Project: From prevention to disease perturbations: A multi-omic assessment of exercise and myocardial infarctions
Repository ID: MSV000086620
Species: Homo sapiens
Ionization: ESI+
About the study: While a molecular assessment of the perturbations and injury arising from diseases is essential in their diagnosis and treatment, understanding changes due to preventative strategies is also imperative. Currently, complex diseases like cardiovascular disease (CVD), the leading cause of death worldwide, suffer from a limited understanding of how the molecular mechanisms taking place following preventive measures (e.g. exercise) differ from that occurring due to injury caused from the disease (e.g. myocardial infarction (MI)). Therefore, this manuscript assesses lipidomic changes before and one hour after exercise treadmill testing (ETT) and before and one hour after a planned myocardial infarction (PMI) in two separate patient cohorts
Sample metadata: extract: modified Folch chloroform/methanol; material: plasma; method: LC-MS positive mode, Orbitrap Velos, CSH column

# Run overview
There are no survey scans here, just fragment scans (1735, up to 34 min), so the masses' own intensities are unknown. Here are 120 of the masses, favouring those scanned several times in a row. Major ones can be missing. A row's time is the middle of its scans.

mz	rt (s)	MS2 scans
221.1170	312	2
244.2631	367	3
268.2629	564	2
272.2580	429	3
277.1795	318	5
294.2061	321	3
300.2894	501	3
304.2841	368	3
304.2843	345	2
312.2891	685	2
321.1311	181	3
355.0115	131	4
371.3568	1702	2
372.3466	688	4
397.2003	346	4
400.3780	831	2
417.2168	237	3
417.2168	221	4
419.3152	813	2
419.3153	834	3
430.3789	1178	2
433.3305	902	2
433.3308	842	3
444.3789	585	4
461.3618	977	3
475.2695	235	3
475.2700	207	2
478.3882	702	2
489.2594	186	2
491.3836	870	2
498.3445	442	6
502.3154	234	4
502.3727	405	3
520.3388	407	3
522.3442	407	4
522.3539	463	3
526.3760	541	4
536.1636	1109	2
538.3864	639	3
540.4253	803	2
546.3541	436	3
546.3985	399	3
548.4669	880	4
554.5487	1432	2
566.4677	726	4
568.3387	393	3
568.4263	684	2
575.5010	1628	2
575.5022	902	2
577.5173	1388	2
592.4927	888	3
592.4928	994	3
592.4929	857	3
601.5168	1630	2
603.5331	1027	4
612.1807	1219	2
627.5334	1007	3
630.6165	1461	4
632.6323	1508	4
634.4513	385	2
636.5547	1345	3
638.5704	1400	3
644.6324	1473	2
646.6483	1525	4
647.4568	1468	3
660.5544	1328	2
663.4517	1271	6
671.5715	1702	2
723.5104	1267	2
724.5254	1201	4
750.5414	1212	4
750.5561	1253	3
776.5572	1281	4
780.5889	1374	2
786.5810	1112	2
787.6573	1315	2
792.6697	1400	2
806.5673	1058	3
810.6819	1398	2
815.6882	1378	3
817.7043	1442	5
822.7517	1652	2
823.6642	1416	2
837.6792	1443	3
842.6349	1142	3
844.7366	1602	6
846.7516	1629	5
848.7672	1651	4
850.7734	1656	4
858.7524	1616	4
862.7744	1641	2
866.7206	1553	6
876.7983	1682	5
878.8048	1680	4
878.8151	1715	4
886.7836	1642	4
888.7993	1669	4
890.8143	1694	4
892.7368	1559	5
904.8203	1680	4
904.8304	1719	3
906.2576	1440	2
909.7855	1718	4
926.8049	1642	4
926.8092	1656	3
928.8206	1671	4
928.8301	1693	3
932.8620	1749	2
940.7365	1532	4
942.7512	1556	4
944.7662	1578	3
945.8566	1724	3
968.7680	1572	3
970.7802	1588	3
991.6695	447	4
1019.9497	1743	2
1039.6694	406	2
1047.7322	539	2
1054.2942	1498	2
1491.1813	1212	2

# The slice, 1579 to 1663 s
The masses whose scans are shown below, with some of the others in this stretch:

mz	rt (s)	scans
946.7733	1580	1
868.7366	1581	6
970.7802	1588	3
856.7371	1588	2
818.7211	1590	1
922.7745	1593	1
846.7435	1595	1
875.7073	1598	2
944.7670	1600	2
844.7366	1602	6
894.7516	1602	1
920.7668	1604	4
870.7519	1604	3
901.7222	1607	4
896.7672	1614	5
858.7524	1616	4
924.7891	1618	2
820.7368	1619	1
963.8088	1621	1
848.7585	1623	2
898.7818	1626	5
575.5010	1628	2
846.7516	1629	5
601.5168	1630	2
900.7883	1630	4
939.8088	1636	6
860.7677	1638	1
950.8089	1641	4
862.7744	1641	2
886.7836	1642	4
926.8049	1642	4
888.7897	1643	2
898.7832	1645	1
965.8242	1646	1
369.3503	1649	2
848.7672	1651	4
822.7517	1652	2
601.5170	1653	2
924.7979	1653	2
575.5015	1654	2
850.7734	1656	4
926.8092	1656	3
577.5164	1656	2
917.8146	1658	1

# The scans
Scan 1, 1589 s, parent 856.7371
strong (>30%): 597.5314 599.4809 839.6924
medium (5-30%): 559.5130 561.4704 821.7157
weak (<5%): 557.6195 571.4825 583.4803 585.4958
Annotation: Ion formula probably C54H98NO6+.

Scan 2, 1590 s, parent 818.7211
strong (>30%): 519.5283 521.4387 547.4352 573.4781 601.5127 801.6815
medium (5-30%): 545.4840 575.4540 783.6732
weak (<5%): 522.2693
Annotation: Ion formula C51H96NO6+; adduct and structure open.

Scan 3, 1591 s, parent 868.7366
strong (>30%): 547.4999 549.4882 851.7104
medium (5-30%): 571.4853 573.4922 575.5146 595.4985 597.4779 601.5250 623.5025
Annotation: Fragments: 851.7104 C55H95O6+, 623.5025 C41H67O4+, 549.4882 C35H65O4+. Ion formula C55H98NO6+; adduct and structure open. Confidence 0.99. Class: Glycerolipids.

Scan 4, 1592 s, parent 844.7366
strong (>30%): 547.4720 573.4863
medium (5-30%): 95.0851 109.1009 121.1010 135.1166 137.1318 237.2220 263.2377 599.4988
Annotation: Fragments: 573.4863 C37H65O4+, 547.4720 C35H63O4+, 263.2377 C18H31O+. Lipid: TG 50:4 (C53H94O6, [M+NH4]+). Sum composition; the individual chains are not resolved.

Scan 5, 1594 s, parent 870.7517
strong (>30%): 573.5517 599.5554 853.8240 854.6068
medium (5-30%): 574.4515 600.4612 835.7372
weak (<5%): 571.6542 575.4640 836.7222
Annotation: Ion formula probably C55H100NO6+. A better scan would help confirm this.

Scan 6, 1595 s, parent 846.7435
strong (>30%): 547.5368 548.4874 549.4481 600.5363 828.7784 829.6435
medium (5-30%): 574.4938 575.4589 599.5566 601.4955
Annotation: Ion formula probably C53H98NO6+. The selected precursor is its M+2 isotope peak.

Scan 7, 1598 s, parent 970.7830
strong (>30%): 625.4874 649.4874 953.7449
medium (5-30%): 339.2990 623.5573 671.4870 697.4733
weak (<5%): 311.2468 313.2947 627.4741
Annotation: Ion formula C63H104NO6+; adduct and structure open. Confidence 0.94. Class: Glycerolipids.

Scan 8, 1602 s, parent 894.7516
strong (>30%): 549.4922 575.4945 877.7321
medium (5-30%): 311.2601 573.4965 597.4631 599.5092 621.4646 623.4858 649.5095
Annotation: Ion formula C57H100NO6+; adduct and structure open. Confidence 0.91. Class: Glycerolipids.

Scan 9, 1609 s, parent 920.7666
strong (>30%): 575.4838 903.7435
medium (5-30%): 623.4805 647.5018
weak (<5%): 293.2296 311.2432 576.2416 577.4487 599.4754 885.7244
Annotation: Fragments: 903.7435 C59H99O6+, 647.5018 C43H67O4+, 575.4838 C40H63O2+. Ion C59H102NO6+, likely [M+NH4]+ of C59H98O6; structure open. Confidence 0.96. Class: Glycerolipids.

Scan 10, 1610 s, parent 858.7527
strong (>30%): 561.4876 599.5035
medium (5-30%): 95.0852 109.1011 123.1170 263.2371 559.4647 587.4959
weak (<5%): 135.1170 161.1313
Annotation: Assigned product ions: 599.5035 C39H67O4+, 561.4876 C36H65O4+, 263.2371 C18H31O+, 123.1170 C9H15+, 109.1011 C8H13+, 95.0852 C7H11+. Lipid: TG 51:4 (C54H96O6, [M+NH4]+).

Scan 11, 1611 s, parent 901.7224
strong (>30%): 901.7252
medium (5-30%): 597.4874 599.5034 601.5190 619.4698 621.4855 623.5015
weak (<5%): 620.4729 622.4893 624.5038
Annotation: Ion C57H98NaO6+, likely [M+Na]+ of C57H98O6; structure open. Confidence 0.98. Class: Glycerolipids.

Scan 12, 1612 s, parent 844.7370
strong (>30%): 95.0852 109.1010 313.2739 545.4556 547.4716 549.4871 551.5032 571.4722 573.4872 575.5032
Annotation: Peaks explained: 571.4722 C37H63O4+, 549.4871 C35H65O4+, 547.4716 C35H63O4+, 95.0852 C7H11+. Level 3: TG 50:4 | C53H94O6 | [M+NH4]+. Sum composition; the individual chains are not resolved.

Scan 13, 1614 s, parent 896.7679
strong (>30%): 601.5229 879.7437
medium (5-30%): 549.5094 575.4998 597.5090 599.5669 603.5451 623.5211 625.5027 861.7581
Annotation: Fragments: 879.7437 C57H99O6+, 597.5090 C36H69O6+. Ion formula probably C57H102NO6+.

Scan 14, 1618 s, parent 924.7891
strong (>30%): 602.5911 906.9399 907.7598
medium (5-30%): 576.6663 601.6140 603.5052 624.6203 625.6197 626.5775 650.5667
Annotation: Ion formula C59H104NO6+; adduct and structure open. The selected precursor is its M+2 isotope peak.

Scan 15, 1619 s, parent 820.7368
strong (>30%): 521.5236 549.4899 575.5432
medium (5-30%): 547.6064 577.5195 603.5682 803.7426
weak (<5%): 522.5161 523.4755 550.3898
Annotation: Fragments: 603.5682 C40H75O3+, 549.4899 C35H65O4+. Ion formula probably C51H98NO6+.

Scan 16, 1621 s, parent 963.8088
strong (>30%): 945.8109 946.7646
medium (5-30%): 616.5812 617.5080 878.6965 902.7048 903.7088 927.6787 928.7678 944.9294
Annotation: Ion formula probably C61H107N2O6+. This ion alone may not settle the call.

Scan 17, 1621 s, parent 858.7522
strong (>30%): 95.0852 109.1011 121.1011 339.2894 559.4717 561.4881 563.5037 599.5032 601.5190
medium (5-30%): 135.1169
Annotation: Assigned product ions: 601.5190 C39H69O4+, 599.5032 C39H67O4+, 563.5037 C36H67O4+, 561.4881 C36H65O4+, 559.4717 C36H63O4+, 95.0852 C7H11+. Level 3: TG 51:4 | C54H96O6 | [M+NH4]+.

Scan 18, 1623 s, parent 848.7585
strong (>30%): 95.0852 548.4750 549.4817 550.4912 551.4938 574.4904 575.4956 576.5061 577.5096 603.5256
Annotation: Ion formula C53H100NO6+; adduct and structure open. The selected precursor is its M+2 isotope peak.

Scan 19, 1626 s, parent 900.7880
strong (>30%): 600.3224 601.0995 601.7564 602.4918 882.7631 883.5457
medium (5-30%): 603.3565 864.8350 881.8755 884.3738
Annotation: Ion formula probably C57H104NO6+. The selected precursor is its M+2 isotope peak.

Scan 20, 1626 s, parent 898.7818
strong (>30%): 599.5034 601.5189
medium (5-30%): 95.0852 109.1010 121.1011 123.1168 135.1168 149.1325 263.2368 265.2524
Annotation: Peaks explained: 601.5189 C39H69O4+, 599.5034 C39H67O4+, 263.2368 C18H31O+, 95.0852 C7H11+. Level 3: TG 54:5 | C57H100O6 | [M+NH4]+. Sum composition; the individual chains are not resolved.

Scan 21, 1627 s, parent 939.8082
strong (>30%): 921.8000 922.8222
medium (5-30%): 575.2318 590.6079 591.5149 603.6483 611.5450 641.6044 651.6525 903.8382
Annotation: Precursor loses H2O to 921.8000. Ion formula probably C59H107N2O6+. This ion alone may not settle the call. Confidence 0.81.

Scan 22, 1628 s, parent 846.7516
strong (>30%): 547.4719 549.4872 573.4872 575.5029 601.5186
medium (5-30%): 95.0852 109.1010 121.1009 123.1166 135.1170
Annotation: Peaks explained: 601.5186 C39H69O4+, 575.5029 C37H67O4+, 573.4872 C37H65O4+, 549.4872 C35H65O4+, 547.4719 C35H63O4+, 95.0852 C7H11+. Level 3: TG 50:3 | C53H96O6 | [M+NH4]+. Only the total of carbons and double bonds is known.

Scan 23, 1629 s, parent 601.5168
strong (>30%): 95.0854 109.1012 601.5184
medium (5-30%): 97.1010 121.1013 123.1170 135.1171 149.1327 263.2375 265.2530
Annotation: Ion formula probably C39H69O4+. Confidence 0.85.

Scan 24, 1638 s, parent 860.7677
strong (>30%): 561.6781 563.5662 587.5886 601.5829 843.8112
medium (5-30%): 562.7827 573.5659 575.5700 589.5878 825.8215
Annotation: Ion formula probably C54H102NO6+.

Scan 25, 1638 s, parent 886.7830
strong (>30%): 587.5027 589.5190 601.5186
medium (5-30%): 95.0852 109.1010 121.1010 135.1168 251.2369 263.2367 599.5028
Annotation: Fragments: 601.5186 C39H69O4+, 599.5028 C39H67O4+, 589.5190 C38H69O4+, 587.5027 C38H67O4+, 109.1010 C8H13+, 95.0852 C7H11+. triacylglycerol; TG 53:4; C56H100O6; [M+NH4]+. Only the total of carbons and double bonds is known.

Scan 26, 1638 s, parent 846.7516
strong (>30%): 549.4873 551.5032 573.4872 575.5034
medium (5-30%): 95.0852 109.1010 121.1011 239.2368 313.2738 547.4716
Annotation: Fragments: 575.5034 C37H67O4+, 573.4872 C37H65O4+, 551.5032 C35H67O4+, 549.4873 C35H65O4+. [M+NH4]+ of TG 50:3, C53H96O6 (rule-based lipid annotation).

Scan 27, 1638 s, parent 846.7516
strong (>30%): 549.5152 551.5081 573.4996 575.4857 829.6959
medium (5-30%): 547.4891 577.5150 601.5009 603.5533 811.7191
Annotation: Precursor loses H2O + NH3 to 811.7191. Peaks explained: 811.7191 C53H95O5+, 603.5533 C36H75O6+. Ion formula C53H100NO6+; adduct and structure open.

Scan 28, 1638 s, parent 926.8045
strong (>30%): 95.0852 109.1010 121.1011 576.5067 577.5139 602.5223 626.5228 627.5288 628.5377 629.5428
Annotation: Ion formula C59H106NO6+; adduct and structure open. The selected precursor is its M+2 isotope peak.

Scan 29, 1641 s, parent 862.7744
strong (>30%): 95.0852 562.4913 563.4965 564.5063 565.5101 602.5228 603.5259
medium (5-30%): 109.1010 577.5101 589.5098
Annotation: Ion formula probably C54H102NO6+. The selected precursor is its M+2 isotope peak.

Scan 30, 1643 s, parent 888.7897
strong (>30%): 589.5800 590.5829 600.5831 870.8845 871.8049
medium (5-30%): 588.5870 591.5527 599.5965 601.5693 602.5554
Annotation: Ion formula C56H104NO6+; adduct and structure open. The selected precursor is its M+2 isotope peak.

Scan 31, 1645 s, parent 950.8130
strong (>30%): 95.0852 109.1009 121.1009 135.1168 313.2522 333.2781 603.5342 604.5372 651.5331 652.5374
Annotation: Peaks explained: 651.5331 C43H71O4+, 95.0852 C7H11+. Lipid: TG 58:7 (C61H104O6, [M+NH4]+).

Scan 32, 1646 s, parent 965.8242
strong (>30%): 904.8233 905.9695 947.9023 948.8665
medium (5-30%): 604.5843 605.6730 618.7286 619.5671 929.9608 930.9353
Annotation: Ion formula probably C61H109N2O6+. This ion alone may not settle the call.

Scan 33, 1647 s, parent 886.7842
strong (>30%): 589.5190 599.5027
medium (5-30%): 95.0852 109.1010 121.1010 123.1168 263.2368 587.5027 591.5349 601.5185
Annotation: Fragment formulas: 599.5027 C39H67O4+, 589.5190 C38H69O4+. Lipid: TG 53:4 (C56H100O6, [M+NH4]+). Only the total of carbons and double bonds is known.

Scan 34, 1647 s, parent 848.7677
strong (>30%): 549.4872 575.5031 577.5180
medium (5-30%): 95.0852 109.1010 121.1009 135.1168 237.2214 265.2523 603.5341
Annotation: Level 3: TG 50:2 | C53H98O6 | [M+NH4]+. Only the total of carbons and double bonds is known.

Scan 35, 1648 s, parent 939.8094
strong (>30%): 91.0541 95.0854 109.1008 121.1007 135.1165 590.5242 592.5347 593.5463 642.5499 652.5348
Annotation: Ion formula C59H107N2O6+; adduct and structure open. This ion alone may not settle the call. Confidence 0.91.

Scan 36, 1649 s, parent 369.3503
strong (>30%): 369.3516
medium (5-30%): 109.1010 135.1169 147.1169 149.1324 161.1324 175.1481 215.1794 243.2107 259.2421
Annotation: Fragments: 161.1324 C12H17+, 147.1169 C11H15+, 135.1169 C10H15+, 109.1010 C8H13+. Ion formula C27H45+; adduct and structure open. Confidence 1.00. Class: Steroids and steroid derivatives.

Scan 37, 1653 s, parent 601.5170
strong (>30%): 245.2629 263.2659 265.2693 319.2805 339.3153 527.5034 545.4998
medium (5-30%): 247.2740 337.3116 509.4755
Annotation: Ion formula probably C39H69O4+. A better scan would help confirm this. Some main peaks are unassigned, so the spectrum may be mixed.

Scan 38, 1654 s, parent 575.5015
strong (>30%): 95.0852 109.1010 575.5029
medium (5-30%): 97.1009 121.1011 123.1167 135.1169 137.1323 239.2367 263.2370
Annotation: Assigned product ions: 263.2370 C18H31O+, 135.1169 C10H15+, 123.1167 C9H15+, 121.1011 C9H13+, 109.1010 C8H13+, 95.0852 C7H11+. Ion formula C37H67O4+; adduct and structure open. Confidence 0.99.

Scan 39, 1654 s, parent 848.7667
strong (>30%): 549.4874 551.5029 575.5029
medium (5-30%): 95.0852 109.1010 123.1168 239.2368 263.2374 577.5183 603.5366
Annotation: Peaks explained: 575.5029 C37H67O4+, 551.5029 C35H67O4+, 549.4874 C35H65O4+. triacylglycerol; TG 50:2; C53H98O6; [M+NH4]+.

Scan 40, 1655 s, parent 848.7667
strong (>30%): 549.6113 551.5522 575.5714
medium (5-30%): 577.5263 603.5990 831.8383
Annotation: Ion formula C53H102NO6+; adduct and structure open. A better scan would help confirm this.

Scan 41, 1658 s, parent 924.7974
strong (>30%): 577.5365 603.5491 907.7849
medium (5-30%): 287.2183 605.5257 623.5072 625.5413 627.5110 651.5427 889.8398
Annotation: Ion formula probably C59H106NO6+.

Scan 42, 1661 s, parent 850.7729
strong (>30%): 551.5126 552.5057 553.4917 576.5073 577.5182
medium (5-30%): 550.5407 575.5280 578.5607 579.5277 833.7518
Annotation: Ion formula probably C53H102NO6+. The selected precursor is its M+2 isotope peak.

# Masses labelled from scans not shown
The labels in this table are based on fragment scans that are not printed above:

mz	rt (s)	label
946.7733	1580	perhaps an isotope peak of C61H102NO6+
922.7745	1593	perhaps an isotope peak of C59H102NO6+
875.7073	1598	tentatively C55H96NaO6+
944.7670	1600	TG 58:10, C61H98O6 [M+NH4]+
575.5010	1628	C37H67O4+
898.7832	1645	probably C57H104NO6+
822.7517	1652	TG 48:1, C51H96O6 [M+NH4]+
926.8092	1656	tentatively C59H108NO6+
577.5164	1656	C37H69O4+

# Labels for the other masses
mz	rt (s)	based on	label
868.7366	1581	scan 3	C55H98NO6+
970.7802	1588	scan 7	C63H104NO6+
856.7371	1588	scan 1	tentatively C54H98NO6+
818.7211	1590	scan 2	probably C51H96NO6+
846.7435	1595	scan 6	perhaps an isotope peak of C53H98NO6+
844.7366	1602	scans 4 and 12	TG 50:4, C53H94O6 [M+NH4]+
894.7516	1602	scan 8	C57H100NO6+
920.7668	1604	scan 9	probably C59H98O6 [M+NH4]+
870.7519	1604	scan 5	tentatively C55H100NO6+
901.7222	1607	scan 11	probably C57H98O6 [M+Na]+
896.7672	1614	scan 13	tentatively C57H102NO6+
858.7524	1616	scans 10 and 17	TG 51:4, C54H96O6 [M+NH4]+
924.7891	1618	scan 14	perhaps an isotope peak of C59H104NO6+
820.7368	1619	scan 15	tentatively C51H98NO6+
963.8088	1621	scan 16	tentatively C61H107N2O6+
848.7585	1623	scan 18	perhaps an isotope peak of C53H100NO6+
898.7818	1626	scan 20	TG 54:5, C57H100O6 [M+NH4]+
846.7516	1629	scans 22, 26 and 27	TG 50:3, C53H96O6 [M+NH4]+
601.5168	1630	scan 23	tentatively C39H69O4+
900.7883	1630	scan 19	perhaps an isotope peak of C57H104NO6+
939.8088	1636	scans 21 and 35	tentatively C59H107N2O6+
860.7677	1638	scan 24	tentatively C54H102NO6+
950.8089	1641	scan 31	TG 58:7, C61H104O6 [M+NH4]+
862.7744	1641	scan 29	perhaps an isotope peak of C54H102NO6+
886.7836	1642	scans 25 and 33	TG 53:4, C56H100O6 [M+NH4]+
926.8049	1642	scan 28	perhaps an isotope peak of C59H106NO6+
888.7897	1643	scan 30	perhaps an isotope peak of C56H104NO6+
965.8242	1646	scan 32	tentatively C61H109N2O6+
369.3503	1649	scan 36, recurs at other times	C27H45+ (perhaps background, or a peak's tail)
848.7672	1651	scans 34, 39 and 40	TG 50:2, C53H98O6 [M+NH4]+
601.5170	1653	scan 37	tentatively C39H69O4+ (the spectrum may be mixed)
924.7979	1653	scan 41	tentatively C59H106NO6+
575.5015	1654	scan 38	C37H67O4+
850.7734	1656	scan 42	perhaps an isotope peak of C53H102NO6+
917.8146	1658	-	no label